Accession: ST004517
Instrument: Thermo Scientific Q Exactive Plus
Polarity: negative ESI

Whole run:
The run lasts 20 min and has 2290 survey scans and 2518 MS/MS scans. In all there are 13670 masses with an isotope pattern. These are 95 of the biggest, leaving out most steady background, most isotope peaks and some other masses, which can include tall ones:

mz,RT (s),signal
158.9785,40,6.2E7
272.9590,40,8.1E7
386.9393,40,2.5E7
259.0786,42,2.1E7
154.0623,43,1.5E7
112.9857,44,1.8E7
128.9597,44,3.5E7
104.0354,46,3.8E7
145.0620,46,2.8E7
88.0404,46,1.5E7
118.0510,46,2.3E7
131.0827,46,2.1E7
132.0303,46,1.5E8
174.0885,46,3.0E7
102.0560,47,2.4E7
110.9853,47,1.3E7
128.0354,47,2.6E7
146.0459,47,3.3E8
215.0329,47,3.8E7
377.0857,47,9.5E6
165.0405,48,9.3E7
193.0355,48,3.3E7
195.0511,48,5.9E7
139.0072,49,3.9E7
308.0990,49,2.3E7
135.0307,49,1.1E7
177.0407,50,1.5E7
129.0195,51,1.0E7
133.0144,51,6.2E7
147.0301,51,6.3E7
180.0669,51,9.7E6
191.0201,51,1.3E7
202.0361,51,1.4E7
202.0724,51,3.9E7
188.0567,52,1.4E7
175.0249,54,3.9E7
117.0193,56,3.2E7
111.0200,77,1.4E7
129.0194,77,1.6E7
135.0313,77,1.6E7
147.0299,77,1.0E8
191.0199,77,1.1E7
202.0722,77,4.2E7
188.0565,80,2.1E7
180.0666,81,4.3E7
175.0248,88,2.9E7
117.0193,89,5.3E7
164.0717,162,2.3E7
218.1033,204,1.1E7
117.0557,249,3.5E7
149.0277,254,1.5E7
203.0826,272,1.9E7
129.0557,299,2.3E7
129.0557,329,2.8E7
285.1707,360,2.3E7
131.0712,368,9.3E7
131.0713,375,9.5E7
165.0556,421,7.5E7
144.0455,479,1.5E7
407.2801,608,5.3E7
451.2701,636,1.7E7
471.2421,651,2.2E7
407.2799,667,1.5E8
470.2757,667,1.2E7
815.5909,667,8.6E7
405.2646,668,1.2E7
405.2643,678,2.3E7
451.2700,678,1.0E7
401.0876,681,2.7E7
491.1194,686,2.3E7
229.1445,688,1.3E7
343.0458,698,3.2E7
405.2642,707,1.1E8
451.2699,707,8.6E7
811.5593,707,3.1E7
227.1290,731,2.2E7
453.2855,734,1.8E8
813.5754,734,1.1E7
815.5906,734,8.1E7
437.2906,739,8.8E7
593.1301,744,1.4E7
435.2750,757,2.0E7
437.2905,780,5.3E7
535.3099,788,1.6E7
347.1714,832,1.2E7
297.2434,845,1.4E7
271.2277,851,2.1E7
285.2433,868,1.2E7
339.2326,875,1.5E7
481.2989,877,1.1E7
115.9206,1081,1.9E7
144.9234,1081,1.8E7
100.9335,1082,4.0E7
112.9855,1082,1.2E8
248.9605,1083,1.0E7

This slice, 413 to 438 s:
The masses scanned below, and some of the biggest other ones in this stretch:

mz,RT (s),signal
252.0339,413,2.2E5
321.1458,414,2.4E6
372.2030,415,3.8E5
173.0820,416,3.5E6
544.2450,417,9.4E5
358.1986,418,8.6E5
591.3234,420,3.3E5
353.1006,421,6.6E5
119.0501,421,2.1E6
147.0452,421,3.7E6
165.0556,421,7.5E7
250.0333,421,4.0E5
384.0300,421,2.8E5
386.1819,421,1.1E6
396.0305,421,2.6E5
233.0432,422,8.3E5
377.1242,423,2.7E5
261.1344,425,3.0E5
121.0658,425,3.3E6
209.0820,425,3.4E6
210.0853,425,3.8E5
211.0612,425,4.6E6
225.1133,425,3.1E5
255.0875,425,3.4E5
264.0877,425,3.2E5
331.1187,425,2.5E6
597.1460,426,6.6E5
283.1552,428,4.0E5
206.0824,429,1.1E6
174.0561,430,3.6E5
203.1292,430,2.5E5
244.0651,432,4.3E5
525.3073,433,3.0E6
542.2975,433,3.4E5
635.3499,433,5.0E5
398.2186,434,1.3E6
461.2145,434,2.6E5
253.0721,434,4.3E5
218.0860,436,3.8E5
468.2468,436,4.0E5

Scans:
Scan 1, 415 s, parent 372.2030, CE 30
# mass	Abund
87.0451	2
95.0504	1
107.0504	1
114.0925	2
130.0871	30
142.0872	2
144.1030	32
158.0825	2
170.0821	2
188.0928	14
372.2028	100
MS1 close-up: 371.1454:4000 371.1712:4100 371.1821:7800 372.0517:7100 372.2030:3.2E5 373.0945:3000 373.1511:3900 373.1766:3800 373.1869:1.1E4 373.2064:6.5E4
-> Tentative composition C18H30NO7-. (p = 0.83). Likely class: Carboxylic acids and derivatives.
Annotated peaks: 372.2028 C18H30NO7- precursor; 188.0928 C8H14NO4-; 170.0821 C8H12NO3-; 158.0825 C7H12NO3-; 144.1030 C7H14NO2-; 142.0872 C7H12NO2-; 130.0871 C6H12NO2-; 114.0925 C6H12NO-; 107.0504 C7H7O-; 95.0504 C6H7O-; 87.0451 C4H7O2-

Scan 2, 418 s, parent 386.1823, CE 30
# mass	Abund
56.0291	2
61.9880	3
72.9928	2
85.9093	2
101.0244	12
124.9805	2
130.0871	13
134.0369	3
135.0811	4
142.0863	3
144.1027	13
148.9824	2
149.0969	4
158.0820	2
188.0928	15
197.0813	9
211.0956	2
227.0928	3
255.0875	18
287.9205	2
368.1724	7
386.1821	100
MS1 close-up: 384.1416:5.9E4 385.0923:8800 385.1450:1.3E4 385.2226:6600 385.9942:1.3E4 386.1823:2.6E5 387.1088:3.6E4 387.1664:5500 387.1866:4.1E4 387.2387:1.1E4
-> Tentative composition C18H28NO8-. (p = 0.61).
Annotated peaks: 386.1821 C18H28NO8- precursor; 368.1724 C18H26NO7- (H2O lost); 255.0875 C12H15O6-; 227.0928 C11H15O5-; 197.0813 C10H13O4-; 188.0928 C8H14NO4-; 158.0820 C7H12NO3-; 149.0969 C10H13O-; 144.1027 C7H14NO2-; 135.0811 C9H11O-; 134.0369 C8H6O2-•; 130.0871 C6H12NO2-; 101.0244 C4H5O3-; 72.9928 C2HO3-

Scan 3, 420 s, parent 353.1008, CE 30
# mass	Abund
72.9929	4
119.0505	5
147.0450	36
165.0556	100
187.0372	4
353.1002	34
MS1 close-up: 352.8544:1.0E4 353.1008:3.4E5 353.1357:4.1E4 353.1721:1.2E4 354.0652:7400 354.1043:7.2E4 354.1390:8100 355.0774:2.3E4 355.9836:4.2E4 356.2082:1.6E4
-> Composition C18H18NaO6-; not identified further. This ion alone may not settle the call. (p = 0.98).
Annotated peaks: 353.1002 C18H18NaO6- precursor; 187.0372 C9H8NaO3-; 165.0556 C9H9O3-; 147.0450 C9H7O2-; 119.0505 C8H7O-

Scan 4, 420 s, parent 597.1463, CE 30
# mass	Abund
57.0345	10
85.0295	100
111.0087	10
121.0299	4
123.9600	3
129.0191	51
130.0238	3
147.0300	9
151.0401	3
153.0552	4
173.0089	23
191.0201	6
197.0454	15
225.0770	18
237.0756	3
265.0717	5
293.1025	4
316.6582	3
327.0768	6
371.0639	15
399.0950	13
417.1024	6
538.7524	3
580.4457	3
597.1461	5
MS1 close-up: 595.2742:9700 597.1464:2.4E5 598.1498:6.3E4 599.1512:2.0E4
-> Not annotated.

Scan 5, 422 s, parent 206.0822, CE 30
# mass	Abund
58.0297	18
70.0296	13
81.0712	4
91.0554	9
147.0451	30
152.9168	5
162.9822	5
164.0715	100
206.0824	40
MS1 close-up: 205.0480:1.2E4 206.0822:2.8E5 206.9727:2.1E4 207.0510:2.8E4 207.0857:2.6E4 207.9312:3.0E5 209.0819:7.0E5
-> C11H13NO3, seen as [M-H]-. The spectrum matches N-acetylphenylalanine, C(C)(=O)NC(Cc1ccccc1)C(=O)O (MSI level 2).
Annotated peaks: 206.0824 C11H12NO3- precursor; 164.0715 C9H10NO2- (C2H2O lost); 147.0451 C9H7O2- (piece *C(Cc1ccccc1)C(=O)O); 91.0554 C7H7- (piece *Cc1ccccc1); 70.0296 C3H4NO-; 58.0297 C2H4NO-

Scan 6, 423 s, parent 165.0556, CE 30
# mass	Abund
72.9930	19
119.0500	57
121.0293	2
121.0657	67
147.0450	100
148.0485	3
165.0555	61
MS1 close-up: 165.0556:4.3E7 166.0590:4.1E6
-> Composition C9H9O3-; not identified further. (p = 1.00).
Annotated peaks: 165.0555 C9H9O3- precursor; 147.0450 C9H7O2- (H2O lost); 121.0657 C8H9O- (CO2 lost); 119.0500 C8H7O- (CH2O2 lost); 72.9930 C2HO3- (C7H8 lost)

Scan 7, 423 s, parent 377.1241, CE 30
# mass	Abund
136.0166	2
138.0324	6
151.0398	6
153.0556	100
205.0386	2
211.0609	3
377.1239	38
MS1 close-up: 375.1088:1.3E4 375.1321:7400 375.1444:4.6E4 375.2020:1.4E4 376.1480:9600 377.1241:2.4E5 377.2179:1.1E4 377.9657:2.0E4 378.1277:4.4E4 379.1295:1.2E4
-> Tentative composition C19H21O8-. (p = 0.80).
Annotated peaks: 377.1239 C19H21O8- precursor; 153.0556 C8H9O3-; 151.0398 C8H7O3-

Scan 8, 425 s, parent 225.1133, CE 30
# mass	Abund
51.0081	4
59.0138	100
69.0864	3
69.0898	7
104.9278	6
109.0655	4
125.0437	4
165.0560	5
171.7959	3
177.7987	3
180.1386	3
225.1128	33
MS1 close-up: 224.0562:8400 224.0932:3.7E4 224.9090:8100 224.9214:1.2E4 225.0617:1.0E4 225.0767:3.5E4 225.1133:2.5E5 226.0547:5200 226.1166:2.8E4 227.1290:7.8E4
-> Ion C12H17O4-, likely [M-H]- of C12H18O4; structure open. (p = 0.81).
Annotated peaks: 225.1128 C12H17O4- precursor; 165.0560 C9H9O3- (C3H8O lost); 59.0138 C2H3O2-
Chance of each structure for C12H18O4 [M-H]-: 0.20 12-hydroxyjasmonic acid, O=C(O)CC1CCC(=O)C1CC=CCCO; 0.06 4'-hydroxyjasmonic acid, CC(O)C=CCC1C(=O)CCC1CC(=O)O; 0.74 other

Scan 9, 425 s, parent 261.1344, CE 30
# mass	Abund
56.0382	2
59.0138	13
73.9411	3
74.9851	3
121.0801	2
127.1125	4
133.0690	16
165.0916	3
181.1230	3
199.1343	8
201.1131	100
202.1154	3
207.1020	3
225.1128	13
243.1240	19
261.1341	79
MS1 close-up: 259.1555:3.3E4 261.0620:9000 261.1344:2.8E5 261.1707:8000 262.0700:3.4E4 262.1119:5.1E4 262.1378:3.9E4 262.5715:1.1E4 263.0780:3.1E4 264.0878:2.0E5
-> Composition C12H21O6-; not identified further. (p = 1.00).
Annotated peaks: 261.1341 C12H21O6- precursor; 243.1240 C12H19O5- (H2O lost); 225.1128 C12H17O4- (2 H2O lost); 201.1131 C10H17O4- (C2H4O2 lost); 199.1343 C11H19O3- (CH2O3 lost); 59.0138 C2H3O2-

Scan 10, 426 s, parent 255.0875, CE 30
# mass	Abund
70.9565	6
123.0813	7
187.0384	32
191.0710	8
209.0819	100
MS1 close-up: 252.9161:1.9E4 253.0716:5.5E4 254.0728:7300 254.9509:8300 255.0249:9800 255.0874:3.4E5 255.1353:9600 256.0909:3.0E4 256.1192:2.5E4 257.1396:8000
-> Composition C12H15O6-; not identified further. (p = 0.95).
Annotated peaks: 209.0819 C11H13O4- (CH2O2 lost); 191.0710 C11H11O3- (CH2O2 + H2O lost); 123.0813 C8H11O-

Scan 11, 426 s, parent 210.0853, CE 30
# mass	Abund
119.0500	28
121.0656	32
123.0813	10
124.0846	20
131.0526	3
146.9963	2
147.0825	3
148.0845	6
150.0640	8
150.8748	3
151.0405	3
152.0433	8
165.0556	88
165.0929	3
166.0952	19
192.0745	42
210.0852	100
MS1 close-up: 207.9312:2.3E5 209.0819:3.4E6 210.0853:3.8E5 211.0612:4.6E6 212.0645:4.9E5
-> Ion C11H13O4-, likely [M-H]- of C11H14O4; structure open. What was isolated is the M+1 isotope of that ion. (p = 0.84)

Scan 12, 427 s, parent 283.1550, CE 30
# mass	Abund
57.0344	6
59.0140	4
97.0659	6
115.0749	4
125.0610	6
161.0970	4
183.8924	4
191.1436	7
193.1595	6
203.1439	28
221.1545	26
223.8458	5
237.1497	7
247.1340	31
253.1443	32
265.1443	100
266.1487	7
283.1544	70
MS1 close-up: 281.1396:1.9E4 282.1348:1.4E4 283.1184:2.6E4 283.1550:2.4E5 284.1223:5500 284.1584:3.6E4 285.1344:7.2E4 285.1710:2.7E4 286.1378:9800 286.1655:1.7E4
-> Composition C15H23O5-; not identified further. (p = 1.00).
Annotated peaks: 283.1544 C15H23O5- precursor; 265.1443 C15H21O4- (H2O lost); 253.1443 C14H21O4- (CH2O lost); 247.1340 C15H19O3- (2 H2O lost); 237.1497 C14H21O3- (CH2O2 lost); 221.1545 C14H21O2- (CH2O3 lost); 203.1439 C14H19O- (CH4O4 lost); 193.1595 C13H21O- (C2H2O4 lost); 191.1436 C13H19O- (C2H4O4 lost); 161.0970 C11H13O-; 125.0610 C7H9O2-; 97.0659 C6H9O-; 59.0140 C2H3O2-; 57.0344 C3H5O-

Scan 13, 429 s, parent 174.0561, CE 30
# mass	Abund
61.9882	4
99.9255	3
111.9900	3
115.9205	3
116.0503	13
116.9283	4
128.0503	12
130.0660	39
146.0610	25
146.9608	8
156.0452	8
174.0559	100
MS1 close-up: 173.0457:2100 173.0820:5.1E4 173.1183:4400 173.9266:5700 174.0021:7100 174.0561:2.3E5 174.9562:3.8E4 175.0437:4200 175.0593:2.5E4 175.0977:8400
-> Composition C10H8NO2-; not identified further. (p = 1.00).
Annotated peaks: 174.0559 C10H8NO2- precursor; 156.0452 C10H6NO- (H2O lost); 146.0610 C9H8NO- (CO lost); 130.0660 C9H8N- (CO2 lost); 128.0503 C9H6N- (CH2O2 lost); 116.0503 C8H6N- (C2H2O2 lost)

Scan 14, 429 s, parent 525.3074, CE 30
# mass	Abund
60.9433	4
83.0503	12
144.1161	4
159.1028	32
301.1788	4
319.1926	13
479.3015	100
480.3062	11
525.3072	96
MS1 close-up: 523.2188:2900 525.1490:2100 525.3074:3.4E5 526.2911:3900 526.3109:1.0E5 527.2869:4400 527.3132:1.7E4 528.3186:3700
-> [M+HCOO]- of C27H44O7. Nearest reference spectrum Ecdysterone, CC(C)(O)CCC(O)C(C)(O)C1CCC2(O)C3=CC(=O)C4CC(O)C(O)CC4(C)C3CCC12C; the fit is partial, so an isomer is as likely. Could also be CC(C)(O)CCC(O)C(C)(O)C1CCC2(O)C3=C(CCC12C)C1(C)CC(O)C(O)CC1C(=O)C3.
Annotated peaks: 525.3072 C28H45O9- precursor; 479.3015 C27H43O7- (CH2O2 lost); 159.1028 C8H15O3-; 83.0503 C5H7O-

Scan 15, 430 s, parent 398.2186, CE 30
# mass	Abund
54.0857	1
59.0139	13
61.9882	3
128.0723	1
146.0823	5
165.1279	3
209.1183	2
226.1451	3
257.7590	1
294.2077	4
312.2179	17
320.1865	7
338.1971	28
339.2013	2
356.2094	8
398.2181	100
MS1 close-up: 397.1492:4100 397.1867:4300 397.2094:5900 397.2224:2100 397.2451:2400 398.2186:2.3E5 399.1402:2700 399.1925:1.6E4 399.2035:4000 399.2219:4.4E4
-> Composition C20H32NO7-; not identified further. (p = 0.95).
Annotated peaks: 398.2181 C20H32NO7- precursor; 338.1971 C18H28NO5- (C2H4O2 lost); 320.1865 C18H26NO4- (C2H6O3 lost); 312.2179 C17H30NO4- (C3H2O3 lost); 294.2077 C17H28NO3-; 226.1451 C12H20NO3-; 209.1183 C12H17O3-; 165.1279 C11H17O-; 146.0823 C6H12NO3-; 128.0723 C6H10NO2-; 59.0139 C2H3O2-

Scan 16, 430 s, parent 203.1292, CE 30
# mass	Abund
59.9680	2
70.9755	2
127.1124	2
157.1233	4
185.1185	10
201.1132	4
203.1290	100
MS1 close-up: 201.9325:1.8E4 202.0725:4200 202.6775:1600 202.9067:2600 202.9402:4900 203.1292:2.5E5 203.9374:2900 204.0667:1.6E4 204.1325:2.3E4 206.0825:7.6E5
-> Composition C10H19O4-; not identified further. (p = 0.98).
Annotated peaks: 203.1290 C10H19O4- precursor; 185.1185 C10H17O3- (H2O lost); 157.1233 C9H17O2- (CH2O2 lost); 127.1124 C8H15O- (C2H4O3 lost)

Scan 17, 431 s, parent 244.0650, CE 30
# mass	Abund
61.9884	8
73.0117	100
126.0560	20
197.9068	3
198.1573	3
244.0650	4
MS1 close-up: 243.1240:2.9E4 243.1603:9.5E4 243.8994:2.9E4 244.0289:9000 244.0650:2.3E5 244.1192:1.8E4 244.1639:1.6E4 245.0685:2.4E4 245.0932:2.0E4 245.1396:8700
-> Ion C10H14NO4S-, likely [M-H]- of C10H15NO4S; structure open. (p = 0.96).
Annotated peaks: 244.0650 C10H14NO4S- precursor; 126.0560 C6H8NO2-; 73.0117 C3H5S-

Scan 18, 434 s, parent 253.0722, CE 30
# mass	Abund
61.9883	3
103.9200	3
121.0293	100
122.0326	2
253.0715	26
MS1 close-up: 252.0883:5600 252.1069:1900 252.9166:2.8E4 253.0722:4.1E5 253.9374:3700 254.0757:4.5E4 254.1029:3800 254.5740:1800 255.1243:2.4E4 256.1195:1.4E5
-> Tentative composition C12H13O6-. (p = 0.67).
Annotated peaks: 253.0715 C12H13O6- precursor; 121.0293 C7H5O2-
Chance of each structure for C12H14O6 [M-H]-: 0.18 4-[2-(2-hydroxyethoxy)ethoxycarbonyl]benzoic acid, O=C(O)c1ccc(C(=O)OCCOCCO)cc1; 0.03 4-(2,4-dihydroxybutoxycarbonyl)benzoic acid, O=C(O)c1ccc(C(=O)OCC(O)CCO)cc1; 0.79 other

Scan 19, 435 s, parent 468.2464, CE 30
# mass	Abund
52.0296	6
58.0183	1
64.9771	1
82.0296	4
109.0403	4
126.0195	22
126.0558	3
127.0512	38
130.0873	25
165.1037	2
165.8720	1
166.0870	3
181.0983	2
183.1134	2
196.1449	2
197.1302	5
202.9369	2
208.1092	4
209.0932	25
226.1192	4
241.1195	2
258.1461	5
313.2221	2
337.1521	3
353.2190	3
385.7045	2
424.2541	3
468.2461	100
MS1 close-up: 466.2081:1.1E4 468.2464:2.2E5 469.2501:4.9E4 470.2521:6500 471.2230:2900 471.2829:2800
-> Ion C21H34N5O7-, likely [M-H]- of C21H35N5O7; structure open. (p = 0.98).
Annotated peaks: 468.2461 C21H34N5O7- precursor; 353.2190 C17H29N4O4-; 337.1521 C15H21N4O5-; 258.1461 C11H20N3O4-; 241.1195 C11H17N2O4-; 226.1192 C10H16N3O3-; 209.0932 C10H13N2O3-; 208.1092 C10H14N3O2-; 197.1302 C10H17N2O2-; 196.1449 C10H18N3O-; 183.1134 C9H15N2O2-; 181.0983 C9H13N2O2-; 166.0870 C9H12NO2-; 165.1037 C9H13N2O-; 130.0873 C6H12NO2-; 127.0512 C5H7N2O2-; 126.0558 C6H8NO2-; 126.0195 C5H4NO3-; 109.0403 C5H5N2O-; 82.0296 C4H4NO-

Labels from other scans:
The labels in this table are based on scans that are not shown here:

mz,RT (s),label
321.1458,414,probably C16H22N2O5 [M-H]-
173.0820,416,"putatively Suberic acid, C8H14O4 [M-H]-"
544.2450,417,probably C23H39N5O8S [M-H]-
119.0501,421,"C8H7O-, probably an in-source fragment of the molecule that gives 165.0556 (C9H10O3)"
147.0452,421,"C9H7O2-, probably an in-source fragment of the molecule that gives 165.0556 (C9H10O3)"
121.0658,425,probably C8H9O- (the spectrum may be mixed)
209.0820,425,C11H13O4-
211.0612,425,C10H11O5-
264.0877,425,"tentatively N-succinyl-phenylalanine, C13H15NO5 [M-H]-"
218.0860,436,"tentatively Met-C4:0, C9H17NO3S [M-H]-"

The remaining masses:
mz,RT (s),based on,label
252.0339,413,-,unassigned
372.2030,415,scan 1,tentatively C18H30NO7-
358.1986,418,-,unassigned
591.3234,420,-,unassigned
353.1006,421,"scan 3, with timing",probably [2M+Na-2H]- of the molecule that gives 165.0556 (C9H10O3)
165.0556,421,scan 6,"C9H9O3-, which with 233.0432, 353.1006, 119.0501 and 147.0452 fits [M-H]- of C9H10O3"
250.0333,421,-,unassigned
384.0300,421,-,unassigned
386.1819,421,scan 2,tentatively C18H28NO8-
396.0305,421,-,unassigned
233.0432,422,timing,probably [M-H+HCOONa]- of the molecule that gives 165.0556 (C9H10O3)
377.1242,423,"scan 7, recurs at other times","tentatively C19H21O8- (perhaps background, or a peak's tail)"
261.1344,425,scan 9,C12H21O6-
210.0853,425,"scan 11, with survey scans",probably an isotope peak of 209.0820
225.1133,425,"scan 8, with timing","C12H17O4-, probably an in-source fragment of the molecule that gives 261.1344 (C12H21O6-)"
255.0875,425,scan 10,C12H15O6-
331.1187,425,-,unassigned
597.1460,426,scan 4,unassigned
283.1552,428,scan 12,C15H23O5-
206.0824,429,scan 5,"putatively N-acetylphenylalanine, C11H13NO3 [M-H]-"
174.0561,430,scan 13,C10H8NO2-
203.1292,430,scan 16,C10H19O4-
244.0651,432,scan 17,probably C10H15NO4S [M-H]-
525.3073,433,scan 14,"tentatively Ecdysterone or an isomer, C27H44O7 [M+HCOO]-"
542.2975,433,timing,probably [M+NO3]- of the molecule that gives 525.3073 (tentatively Ecdysterone or an isomer)
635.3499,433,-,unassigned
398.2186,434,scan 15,C20H32NO7-
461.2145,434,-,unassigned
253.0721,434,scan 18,tentatively C12H13O6-
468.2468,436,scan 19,probably C21H35N5O7 [M-H]-

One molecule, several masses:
- At 421 s, 5 masses probably come from one molecule, C9H10O3: 165.0556 [M-H]-, 233.0432 [M-H+HCOONa]-, 353.1006 [2M+Na-2H]-, 119.0501 fragment and 147.0452 fragment.
- At 433 s, 2 masses probably come from one molecule, tentatively Ecdysterone or an isomer (C27H44O7): 525.3073 [M+HCOO]- and 542.2975 [M+NO3]-.